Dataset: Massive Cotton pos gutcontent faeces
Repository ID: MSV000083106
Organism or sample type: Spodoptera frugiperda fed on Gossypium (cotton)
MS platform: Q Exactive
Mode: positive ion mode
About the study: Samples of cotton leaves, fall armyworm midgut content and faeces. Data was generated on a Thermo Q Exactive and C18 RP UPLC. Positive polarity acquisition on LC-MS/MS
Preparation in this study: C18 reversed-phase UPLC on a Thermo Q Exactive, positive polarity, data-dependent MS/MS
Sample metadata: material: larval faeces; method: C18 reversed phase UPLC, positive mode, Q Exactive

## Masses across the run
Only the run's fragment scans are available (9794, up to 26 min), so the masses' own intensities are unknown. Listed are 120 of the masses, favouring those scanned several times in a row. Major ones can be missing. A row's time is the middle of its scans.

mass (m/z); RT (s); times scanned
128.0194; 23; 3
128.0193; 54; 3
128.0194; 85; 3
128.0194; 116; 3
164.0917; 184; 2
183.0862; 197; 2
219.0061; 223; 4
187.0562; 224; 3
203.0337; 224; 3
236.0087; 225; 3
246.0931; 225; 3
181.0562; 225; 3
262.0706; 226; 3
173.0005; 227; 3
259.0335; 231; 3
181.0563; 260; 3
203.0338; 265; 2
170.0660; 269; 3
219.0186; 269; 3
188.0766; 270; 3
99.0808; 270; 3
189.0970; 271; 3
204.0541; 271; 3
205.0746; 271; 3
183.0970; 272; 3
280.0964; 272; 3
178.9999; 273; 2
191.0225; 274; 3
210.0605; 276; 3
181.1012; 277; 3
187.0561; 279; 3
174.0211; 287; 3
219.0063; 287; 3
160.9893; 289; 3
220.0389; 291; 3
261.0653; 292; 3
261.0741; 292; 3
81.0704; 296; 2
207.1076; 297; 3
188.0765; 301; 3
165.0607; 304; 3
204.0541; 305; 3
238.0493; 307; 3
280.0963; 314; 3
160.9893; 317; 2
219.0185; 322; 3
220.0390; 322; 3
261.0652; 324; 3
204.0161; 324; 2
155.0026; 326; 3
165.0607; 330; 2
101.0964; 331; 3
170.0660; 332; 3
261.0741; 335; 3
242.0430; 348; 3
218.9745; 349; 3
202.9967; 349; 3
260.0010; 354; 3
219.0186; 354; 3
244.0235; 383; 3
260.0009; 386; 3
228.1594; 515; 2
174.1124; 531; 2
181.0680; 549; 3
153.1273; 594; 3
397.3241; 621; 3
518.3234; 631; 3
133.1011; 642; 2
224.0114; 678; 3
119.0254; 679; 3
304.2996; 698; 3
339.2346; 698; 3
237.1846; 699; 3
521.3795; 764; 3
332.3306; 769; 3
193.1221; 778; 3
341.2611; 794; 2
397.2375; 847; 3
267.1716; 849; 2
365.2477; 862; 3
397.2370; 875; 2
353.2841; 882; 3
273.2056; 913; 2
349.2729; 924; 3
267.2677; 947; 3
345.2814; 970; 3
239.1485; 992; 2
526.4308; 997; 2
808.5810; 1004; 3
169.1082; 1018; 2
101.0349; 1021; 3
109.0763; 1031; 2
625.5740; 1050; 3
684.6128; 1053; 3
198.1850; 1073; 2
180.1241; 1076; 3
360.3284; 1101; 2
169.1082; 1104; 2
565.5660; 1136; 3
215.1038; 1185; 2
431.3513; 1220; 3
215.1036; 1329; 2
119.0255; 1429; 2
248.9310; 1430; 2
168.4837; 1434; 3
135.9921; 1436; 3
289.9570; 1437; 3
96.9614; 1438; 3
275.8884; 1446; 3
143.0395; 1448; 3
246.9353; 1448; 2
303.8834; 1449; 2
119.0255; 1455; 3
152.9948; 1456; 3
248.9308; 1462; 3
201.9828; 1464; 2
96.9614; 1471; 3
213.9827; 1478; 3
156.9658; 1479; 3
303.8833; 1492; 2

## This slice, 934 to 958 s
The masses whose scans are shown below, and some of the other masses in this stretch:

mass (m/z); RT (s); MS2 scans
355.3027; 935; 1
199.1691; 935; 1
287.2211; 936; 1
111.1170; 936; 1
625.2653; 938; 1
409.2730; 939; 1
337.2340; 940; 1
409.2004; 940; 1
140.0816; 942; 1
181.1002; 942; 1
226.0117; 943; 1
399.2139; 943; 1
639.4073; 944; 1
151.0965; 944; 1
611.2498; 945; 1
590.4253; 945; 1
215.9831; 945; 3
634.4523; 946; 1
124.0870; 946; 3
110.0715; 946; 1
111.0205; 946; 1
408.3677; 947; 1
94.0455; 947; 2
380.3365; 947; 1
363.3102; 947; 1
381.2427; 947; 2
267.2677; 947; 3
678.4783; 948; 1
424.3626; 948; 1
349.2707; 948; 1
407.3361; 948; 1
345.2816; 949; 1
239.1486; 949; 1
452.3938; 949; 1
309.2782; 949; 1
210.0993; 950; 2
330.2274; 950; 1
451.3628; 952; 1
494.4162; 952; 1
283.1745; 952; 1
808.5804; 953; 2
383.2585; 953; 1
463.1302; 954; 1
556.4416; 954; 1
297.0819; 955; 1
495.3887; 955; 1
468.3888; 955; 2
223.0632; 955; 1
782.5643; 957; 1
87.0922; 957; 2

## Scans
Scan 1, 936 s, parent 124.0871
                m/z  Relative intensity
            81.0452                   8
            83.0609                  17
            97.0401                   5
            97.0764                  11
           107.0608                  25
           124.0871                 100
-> Composition C6H10N3+; not identified further.

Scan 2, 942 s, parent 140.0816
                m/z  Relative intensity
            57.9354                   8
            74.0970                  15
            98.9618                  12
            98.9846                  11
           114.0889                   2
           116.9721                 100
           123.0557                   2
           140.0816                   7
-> Tentative composition C6H10N3O+. A better scan would help confirm this. Some main peaks are unassigned, so the spectrum may be mixed.

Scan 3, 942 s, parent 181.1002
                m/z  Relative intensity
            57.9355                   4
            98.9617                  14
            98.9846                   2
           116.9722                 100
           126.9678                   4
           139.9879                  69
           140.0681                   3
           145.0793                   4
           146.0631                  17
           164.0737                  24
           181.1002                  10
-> Mass differences fit NH3 to 164.0737, H2O + NH3 to 146.0631. Tentative composition C6H17N2O2S+. The call may need more than this one scan. Some main peaks are unassigned, so the spectrum may be mixed.

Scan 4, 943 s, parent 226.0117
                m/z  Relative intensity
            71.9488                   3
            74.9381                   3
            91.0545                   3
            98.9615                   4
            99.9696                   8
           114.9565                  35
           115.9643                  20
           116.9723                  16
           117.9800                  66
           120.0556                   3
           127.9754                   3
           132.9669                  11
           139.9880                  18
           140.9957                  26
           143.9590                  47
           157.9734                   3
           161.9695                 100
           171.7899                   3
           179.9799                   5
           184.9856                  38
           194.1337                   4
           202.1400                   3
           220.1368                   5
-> Reads as inorganic or metal-containing ion.

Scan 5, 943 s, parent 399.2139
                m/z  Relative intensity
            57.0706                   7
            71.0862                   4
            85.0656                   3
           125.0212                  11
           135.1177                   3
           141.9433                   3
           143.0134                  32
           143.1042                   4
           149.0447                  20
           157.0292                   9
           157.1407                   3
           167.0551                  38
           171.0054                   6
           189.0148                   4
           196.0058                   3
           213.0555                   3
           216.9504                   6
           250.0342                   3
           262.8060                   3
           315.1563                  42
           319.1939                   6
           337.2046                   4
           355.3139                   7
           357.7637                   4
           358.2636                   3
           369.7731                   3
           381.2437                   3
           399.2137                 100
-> Fragment formulas: 149.0447 C5H9O5+, 125.0212 C4H6NaO3+. Tentative composition C22H32NaO5+.

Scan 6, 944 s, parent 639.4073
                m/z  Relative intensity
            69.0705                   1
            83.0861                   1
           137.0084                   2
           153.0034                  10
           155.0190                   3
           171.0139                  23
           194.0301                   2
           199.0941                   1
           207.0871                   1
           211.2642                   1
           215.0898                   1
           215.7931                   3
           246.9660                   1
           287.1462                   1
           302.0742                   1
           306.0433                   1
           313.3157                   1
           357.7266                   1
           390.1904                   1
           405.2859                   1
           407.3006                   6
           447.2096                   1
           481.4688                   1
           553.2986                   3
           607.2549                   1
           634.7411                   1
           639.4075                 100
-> Peaks explained: 553.2986 C27H46NaO10+, 407.3006 C21H43O7+. Tentative composition C33H60NaO10+.

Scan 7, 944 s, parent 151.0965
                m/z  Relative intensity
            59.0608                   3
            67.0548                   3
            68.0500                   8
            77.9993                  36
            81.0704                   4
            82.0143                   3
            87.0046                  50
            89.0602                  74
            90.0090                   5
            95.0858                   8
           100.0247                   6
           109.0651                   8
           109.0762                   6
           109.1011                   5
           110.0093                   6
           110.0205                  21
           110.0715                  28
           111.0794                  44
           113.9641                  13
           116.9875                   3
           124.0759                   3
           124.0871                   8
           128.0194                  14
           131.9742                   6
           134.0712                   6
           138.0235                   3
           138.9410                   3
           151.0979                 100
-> Tentative composition C6H15O4+. The call may need more than this one scan. Some main peaks are unassigned, so the spectrum may be mixed.

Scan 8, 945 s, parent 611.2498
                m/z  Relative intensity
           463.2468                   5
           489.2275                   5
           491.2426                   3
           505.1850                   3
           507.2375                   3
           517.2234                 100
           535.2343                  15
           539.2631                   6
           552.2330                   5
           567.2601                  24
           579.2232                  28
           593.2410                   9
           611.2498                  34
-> Ion C34H35N4O7+, likely [M+H]+ of C34H34N4O7; structure open. Likely class: Tetrapyrroles and derivatives. A better scan would help confirm this.

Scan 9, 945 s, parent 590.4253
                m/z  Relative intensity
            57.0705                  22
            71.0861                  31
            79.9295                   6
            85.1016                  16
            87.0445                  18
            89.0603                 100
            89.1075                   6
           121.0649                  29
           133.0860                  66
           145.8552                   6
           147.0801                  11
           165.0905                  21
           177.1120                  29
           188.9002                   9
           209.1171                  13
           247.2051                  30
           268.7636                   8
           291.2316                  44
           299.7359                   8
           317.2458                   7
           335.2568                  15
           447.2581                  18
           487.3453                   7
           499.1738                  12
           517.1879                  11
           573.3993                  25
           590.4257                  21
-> Tentatively CCCCCCCCCc1ccc(OCCOCCOCCOCCOCCOCCOCCOCCO)cc1 or a related isomer (C31H56O9, [M+NH4]+). Likely class: Phenol ethers.
Structure candidates for C31H56O9 [M+NH4]+, most likely first: CCCCCCCCCc1ccc(OCCOCCOCCOCCOCCOCCOCCOCCO)cc1, p=42% | CCCCCCC(C)(C)c1ccc(OCCOCCOCCOCCOCCOCCOCCOCCO)cc1, p=7% | CCC(C)CCC(CC)c1ccc(OCCOCCOCCOCCOCCOCCOCCOCCO)cc1, p=3% | other, p=48%

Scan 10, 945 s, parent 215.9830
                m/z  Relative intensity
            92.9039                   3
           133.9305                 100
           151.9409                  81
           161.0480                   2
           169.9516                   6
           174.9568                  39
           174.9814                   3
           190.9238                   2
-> Reads as inorganic or metal-containing ion.

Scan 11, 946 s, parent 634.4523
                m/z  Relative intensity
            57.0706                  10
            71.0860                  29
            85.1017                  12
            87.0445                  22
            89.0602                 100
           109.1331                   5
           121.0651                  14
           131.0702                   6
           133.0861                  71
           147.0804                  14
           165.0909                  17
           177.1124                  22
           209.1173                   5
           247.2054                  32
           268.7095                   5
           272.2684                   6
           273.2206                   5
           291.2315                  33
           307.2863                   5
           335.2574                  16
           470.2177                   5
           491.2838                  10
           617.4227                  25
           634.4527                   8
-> Fragment formulas: 247.2054 C17H27O+, 177.1124 C8H17O4+, 133.0861 C6H13O3+, 89.0602 C4H9O2+, 87.0445 C4H7O2+, 71.0860 C5H11+. [M+NH4]+ of Nonoxynol-9 (C33H60O10); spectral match. CCCCCCCCCc1ccc(OCCOCCOCCOCCOCCOCCOCCOCCOCCO)cc1

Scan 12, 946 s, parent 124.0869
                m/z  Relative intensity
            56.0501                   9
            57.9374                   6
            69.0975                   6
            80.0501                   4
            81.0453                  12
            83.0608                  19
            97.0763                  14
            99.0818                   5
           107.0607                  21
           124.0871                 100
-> Composition C6H10N3+; not identified further.

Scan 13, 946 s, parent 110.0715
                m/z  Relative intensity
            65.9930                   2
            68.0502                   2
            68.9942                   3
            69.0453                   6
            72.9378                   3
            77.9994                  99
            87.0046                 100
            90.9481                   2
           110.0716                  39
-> Composition C5H8N3+; not identified further. A better scan would help confirm this. Some main peaks are unassigned, so the spectrum may be mixed.

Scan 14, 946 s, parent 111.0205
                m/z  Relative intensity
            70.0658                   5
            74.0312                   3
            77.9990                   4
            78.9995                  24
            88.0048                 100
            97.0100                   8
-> Composition C2H8O3P+; not identified further. A better scan would help confirm this. Some main peaks are unassigned, so the spectrum may be mixed.

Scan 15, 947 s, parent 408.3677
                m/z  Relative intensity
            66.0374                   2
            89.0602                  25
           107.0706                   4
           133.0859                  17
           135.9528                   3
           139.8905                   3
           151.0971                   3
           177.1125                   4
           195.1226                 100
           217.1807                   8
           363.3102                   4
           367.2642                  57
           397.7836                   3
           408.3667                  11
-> Fragment formulas: 217.1807 C12H25O3+, 195.1226 C8H19O5+, 107.0706 C4H11O3+. Ion C22H50NO5+, likely [M+NH4]+ of C22H46O5; structure open. Likely class: Organooxygen compounds.
Structure candidates for C22H46O5 [M+NH4]+, most likely first: 2-[2-[2-(2-tetradecoxyethoxy)ethoxy]ethoxy]ethanol, CCCCCCCCCCCCCCOCCOCCOCCOCCO, p=15% | CCCCCCCCCCCCC(C)OCCOCCOCCOCCO (in silico), p=3% | other, p=82%

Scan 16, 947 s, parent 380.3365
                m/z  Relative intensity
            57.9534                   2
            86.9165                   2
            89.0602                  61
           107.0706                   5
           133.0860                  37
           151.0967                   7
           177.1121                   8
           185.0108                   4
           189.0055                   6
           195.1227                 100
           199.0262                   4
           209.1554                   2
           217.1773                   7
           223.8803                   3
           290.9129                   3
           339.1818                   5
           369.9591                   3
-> Tentatively 3,6,9,12-Tetraoxatetracosan-1-ol, CCCCCCCCCCCCOCCOCCOCCOCCO or a related isomer (C20H42O5, [M+NH4]+). Likely class: Organooxygen compounds.

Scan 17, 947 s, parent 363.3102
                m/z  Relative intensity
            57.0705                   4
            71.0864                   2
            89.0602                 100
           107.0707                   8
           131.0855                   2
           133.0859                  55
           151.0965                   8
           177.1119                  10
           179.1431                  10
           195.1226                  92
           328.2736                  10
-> Elutes with scan 16, and the two masses fit one molecule, C20H42O5, as [M+NH4]+ there and [M+H]+ here. Fragments: 195.1226 C8H19O5+, 179.1431 C12H19O+, 151.0965 C6H15O4+. Tentatively 3,6,9,12-Tetraoxatetracosan-1-ol, CCCCCCCCCCCCOCCOCCOCCOCCO or a related isomer (C20H42O5, [M+H]+). Likely class: Organooxygen compounds.

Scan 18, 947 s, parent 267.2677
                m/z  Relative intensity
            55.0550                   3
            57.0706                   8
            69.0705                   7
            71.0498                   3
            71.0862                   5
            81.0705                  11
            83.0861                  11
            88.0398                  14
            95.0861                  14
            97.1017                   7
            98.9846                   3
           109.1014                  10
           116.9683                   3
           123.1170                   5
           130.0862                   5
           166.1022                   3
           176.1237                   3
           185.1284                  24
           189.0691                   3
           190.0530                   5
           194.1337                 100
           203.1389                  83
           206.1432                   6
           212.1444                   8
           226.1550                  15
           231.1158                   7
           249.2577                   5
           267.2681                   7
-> By mass alone: 109.1014 C8H13+, 95.0861 C7H11+, 83.0861 C6H11+, 81.0705 C6H9+, 57.0706 C4H9+. No formula scored well. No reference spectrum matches.

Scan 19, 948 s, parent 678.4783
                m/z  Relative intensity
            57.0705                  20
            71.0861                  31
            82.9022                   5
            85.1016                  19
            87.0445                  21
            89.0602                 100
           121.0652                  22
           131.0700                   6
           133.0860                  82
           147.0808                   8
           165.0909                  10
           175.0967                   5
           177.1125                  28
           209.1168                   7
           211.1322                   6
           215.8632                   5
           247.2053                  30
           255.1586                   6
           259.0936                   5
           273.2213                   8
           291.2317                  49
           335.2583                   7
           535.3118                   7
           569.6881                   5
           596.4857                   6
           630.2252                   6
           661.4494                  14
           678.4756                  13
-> Ion C35H68NO11+, likely [M+NH4]+ of C35H64O11; structure open. Likely class: Phenol ethers.
Structure candidates for C35H64O11 [M+NH4]+, most likely first: CCCCCCCCCc1ccc(OCCOCCOCCOCCOCCOCCOCCOCCOCCOCCO)cc1, p=29% | CCCCCCC(C)(C)c1ccc(OCCOCCOCCOCCOCCOCCOCCOCCOCCOCCO)cc1, p=14% | CC(C)C(C)CC(C)(C)c1ccc(OCCOCCOCCOCCOCCOCCOCCOCCOCCOCCO)cc1, p=6% | CC(C)CCCCCCc1ccc(OCCOCCOCCOCCOCCOCCOCCOCCOCCOCCO)cc1, p=3% | other, p=48%

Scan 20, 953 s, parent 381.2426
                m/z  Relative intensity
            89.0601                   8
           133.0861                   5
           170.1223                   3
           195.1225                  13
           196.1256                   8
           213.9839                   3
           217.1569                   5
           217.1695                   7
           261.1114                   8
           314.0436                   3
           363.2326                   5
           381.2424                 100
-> Mass differences fit H2O to 363.2326. By mass alone: 133.0861 C6H13O3+, 89.0601 C4H9O2+. Often a marker: 133.0861 (polyethylene glycol unit), 89.0601 (polyethylene glycol unit); isomers are possible. No formula scored well. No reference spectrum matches.

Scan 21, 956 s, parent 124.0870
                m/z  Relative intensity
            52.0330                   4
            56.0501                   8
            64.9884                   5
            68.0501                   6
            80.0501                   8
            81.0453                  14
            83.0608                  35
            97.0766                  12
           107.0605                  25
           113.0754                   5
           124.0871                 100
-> Composition C6H10N3+; not identified further.

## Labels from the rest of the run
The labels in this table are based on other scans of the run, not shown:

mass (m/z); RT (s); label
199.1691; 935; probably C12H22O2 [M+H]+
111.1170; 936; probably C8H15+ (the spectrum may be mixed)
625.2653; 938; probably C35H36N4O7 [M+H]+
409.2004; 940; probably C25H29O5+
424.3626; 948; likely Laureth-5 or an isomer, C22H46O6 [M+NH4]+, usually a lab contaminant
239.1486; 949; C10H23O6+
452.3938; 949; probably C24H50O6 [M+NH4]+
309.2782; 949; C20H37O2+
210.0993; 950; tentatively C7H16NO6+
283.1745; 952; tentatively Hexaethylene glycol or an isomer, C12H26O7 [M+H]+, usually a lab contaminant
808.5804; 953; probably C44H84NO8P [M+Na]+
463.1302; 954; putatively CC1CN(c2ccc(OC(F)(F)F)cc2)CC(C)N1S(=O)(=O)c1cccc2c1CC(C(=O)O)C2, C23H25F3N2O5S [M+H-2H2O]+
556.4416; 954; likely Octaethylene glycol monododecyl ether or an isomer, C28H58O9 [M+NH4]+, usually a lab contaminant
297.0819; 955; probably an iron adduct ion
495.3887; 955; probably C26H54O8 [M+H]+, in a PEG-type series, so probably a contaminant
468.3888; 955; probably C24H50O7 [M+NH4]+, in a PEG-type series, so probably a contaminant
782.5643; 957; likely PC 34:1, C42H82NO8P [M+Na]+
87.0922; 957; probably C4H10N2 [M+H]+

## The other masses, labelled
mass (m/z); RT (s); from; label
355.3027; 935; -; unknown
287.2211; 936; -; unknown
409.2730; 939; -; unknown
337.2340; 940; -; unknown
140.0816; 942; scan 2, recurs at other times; tentatively C6H10N3O+ (the spectrum may be mixed) (perhaps background, or a peak's tail)
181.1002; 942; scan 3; tentatively C6H17N2O2S+ (the spectrum may be mixed)
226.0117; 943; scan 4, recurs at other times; probably an inorganic or metal-containing ion (perhaps background, or a peak's tail)
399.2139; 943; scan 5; tentatively C22H32NaO5+
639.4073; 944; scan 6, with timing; probably [M+Na]+ of the molecule that gives 634.4523 (putatively Nonoxynol-9), usually a lab contaminant
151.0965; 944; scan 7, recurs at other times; tentatively C6H15O4+ (the spectrum may be mixed) (perhaps background, or a peak's tail)
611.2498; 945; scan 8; probably C34H34N4O7 [M+H]+
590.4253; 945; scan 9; tentatively CCCCCCCCCc1ccc(OCCOCCOCCOCCOCCOCCOCCOCCO)cc1 or an isomer, C31H56O9 [M+NH4]+, usually a lab contaminant
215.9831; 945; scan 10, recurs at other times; probably an inorganic or metal-containing ion (perhaps background, or a peak's tail)
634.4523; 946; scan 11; putatively Nonoxynol-9, C33H60O10 [M+NH4]+, usually a lab contaminant
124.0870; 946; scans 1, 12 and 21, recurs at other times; C6H10N3+ (perhaps background, or a peak's tail)
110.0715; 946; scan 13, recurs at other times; probably C5H8N3+ (the spectrum may be mixed) (perhaps background, or a peak's tail)
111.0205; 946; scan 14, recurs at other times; probably C2H8O3P+ (the spectrum may be mixed) (perhaps background, or a peak's tail)
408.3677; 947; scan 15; probably C22H46O5 [M+NH4]+
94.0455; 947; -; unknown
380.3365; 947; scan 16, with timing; probably [M+NH4]+ of the molecule that gives 363.3102 (tentatively 3,6,9,12-Tetraoxatetracosan-1-ol or an isomer), usually a lab contaminant
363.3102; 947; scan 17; tentatively 3,6,9,12-Tetraoxatetracosan-1-ol or an isomer, C20H42O5 [M+H]+, usually a lab contaminant
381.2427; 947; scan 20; unknown
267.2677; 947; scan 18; unknown
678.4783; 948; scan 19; probably C35H64O11 [M+NH4]+
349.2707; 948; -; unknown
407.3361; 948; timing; probably [M+H]+ of the molecule that gives 424.3626 (likely Laureth-5 or an isomer), usually a lab contaminant
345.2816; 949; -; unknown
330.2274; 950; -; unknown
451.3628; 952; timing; probably [M+H]+ of the molecule that gives 468.3888 (C24H50O7), in a PEG-type series, so probably a contaminant
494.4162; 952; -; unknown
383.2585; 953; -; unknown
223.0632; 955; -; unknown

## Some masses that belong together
- At 946 s, 2 masses probably come from one molecule, putatively Nonoxynol-9 (C33H60O10), usually a lab contaminant: 634.4523 [M+NH4]+ and 639.4073 [M+Na]+.
- At 947 s, 2 masses probably come from one molecule, tentatively 3,6,9,12-Tetraoxatetracosan-1-ol or an isomer (C20H42O5), usually a lab contaminant: 363.3102 [M+H]+ and 380.3365 [M+NH4]+.
- At 948 s, 2 masses probably come from one molecule, likely Laureth-5 or an isomer (C22H46O6), usually a lab contaminant: 424.3626 [M+NH4]+ and 407.3361 [M+H]+.
- At 955 s, 2 masses probably come from one molecule, C24H50O7, in a PEG-type series, so probably a contaminant: 468.3888 [M+NH4]+ and 451.3628 [M+H]+.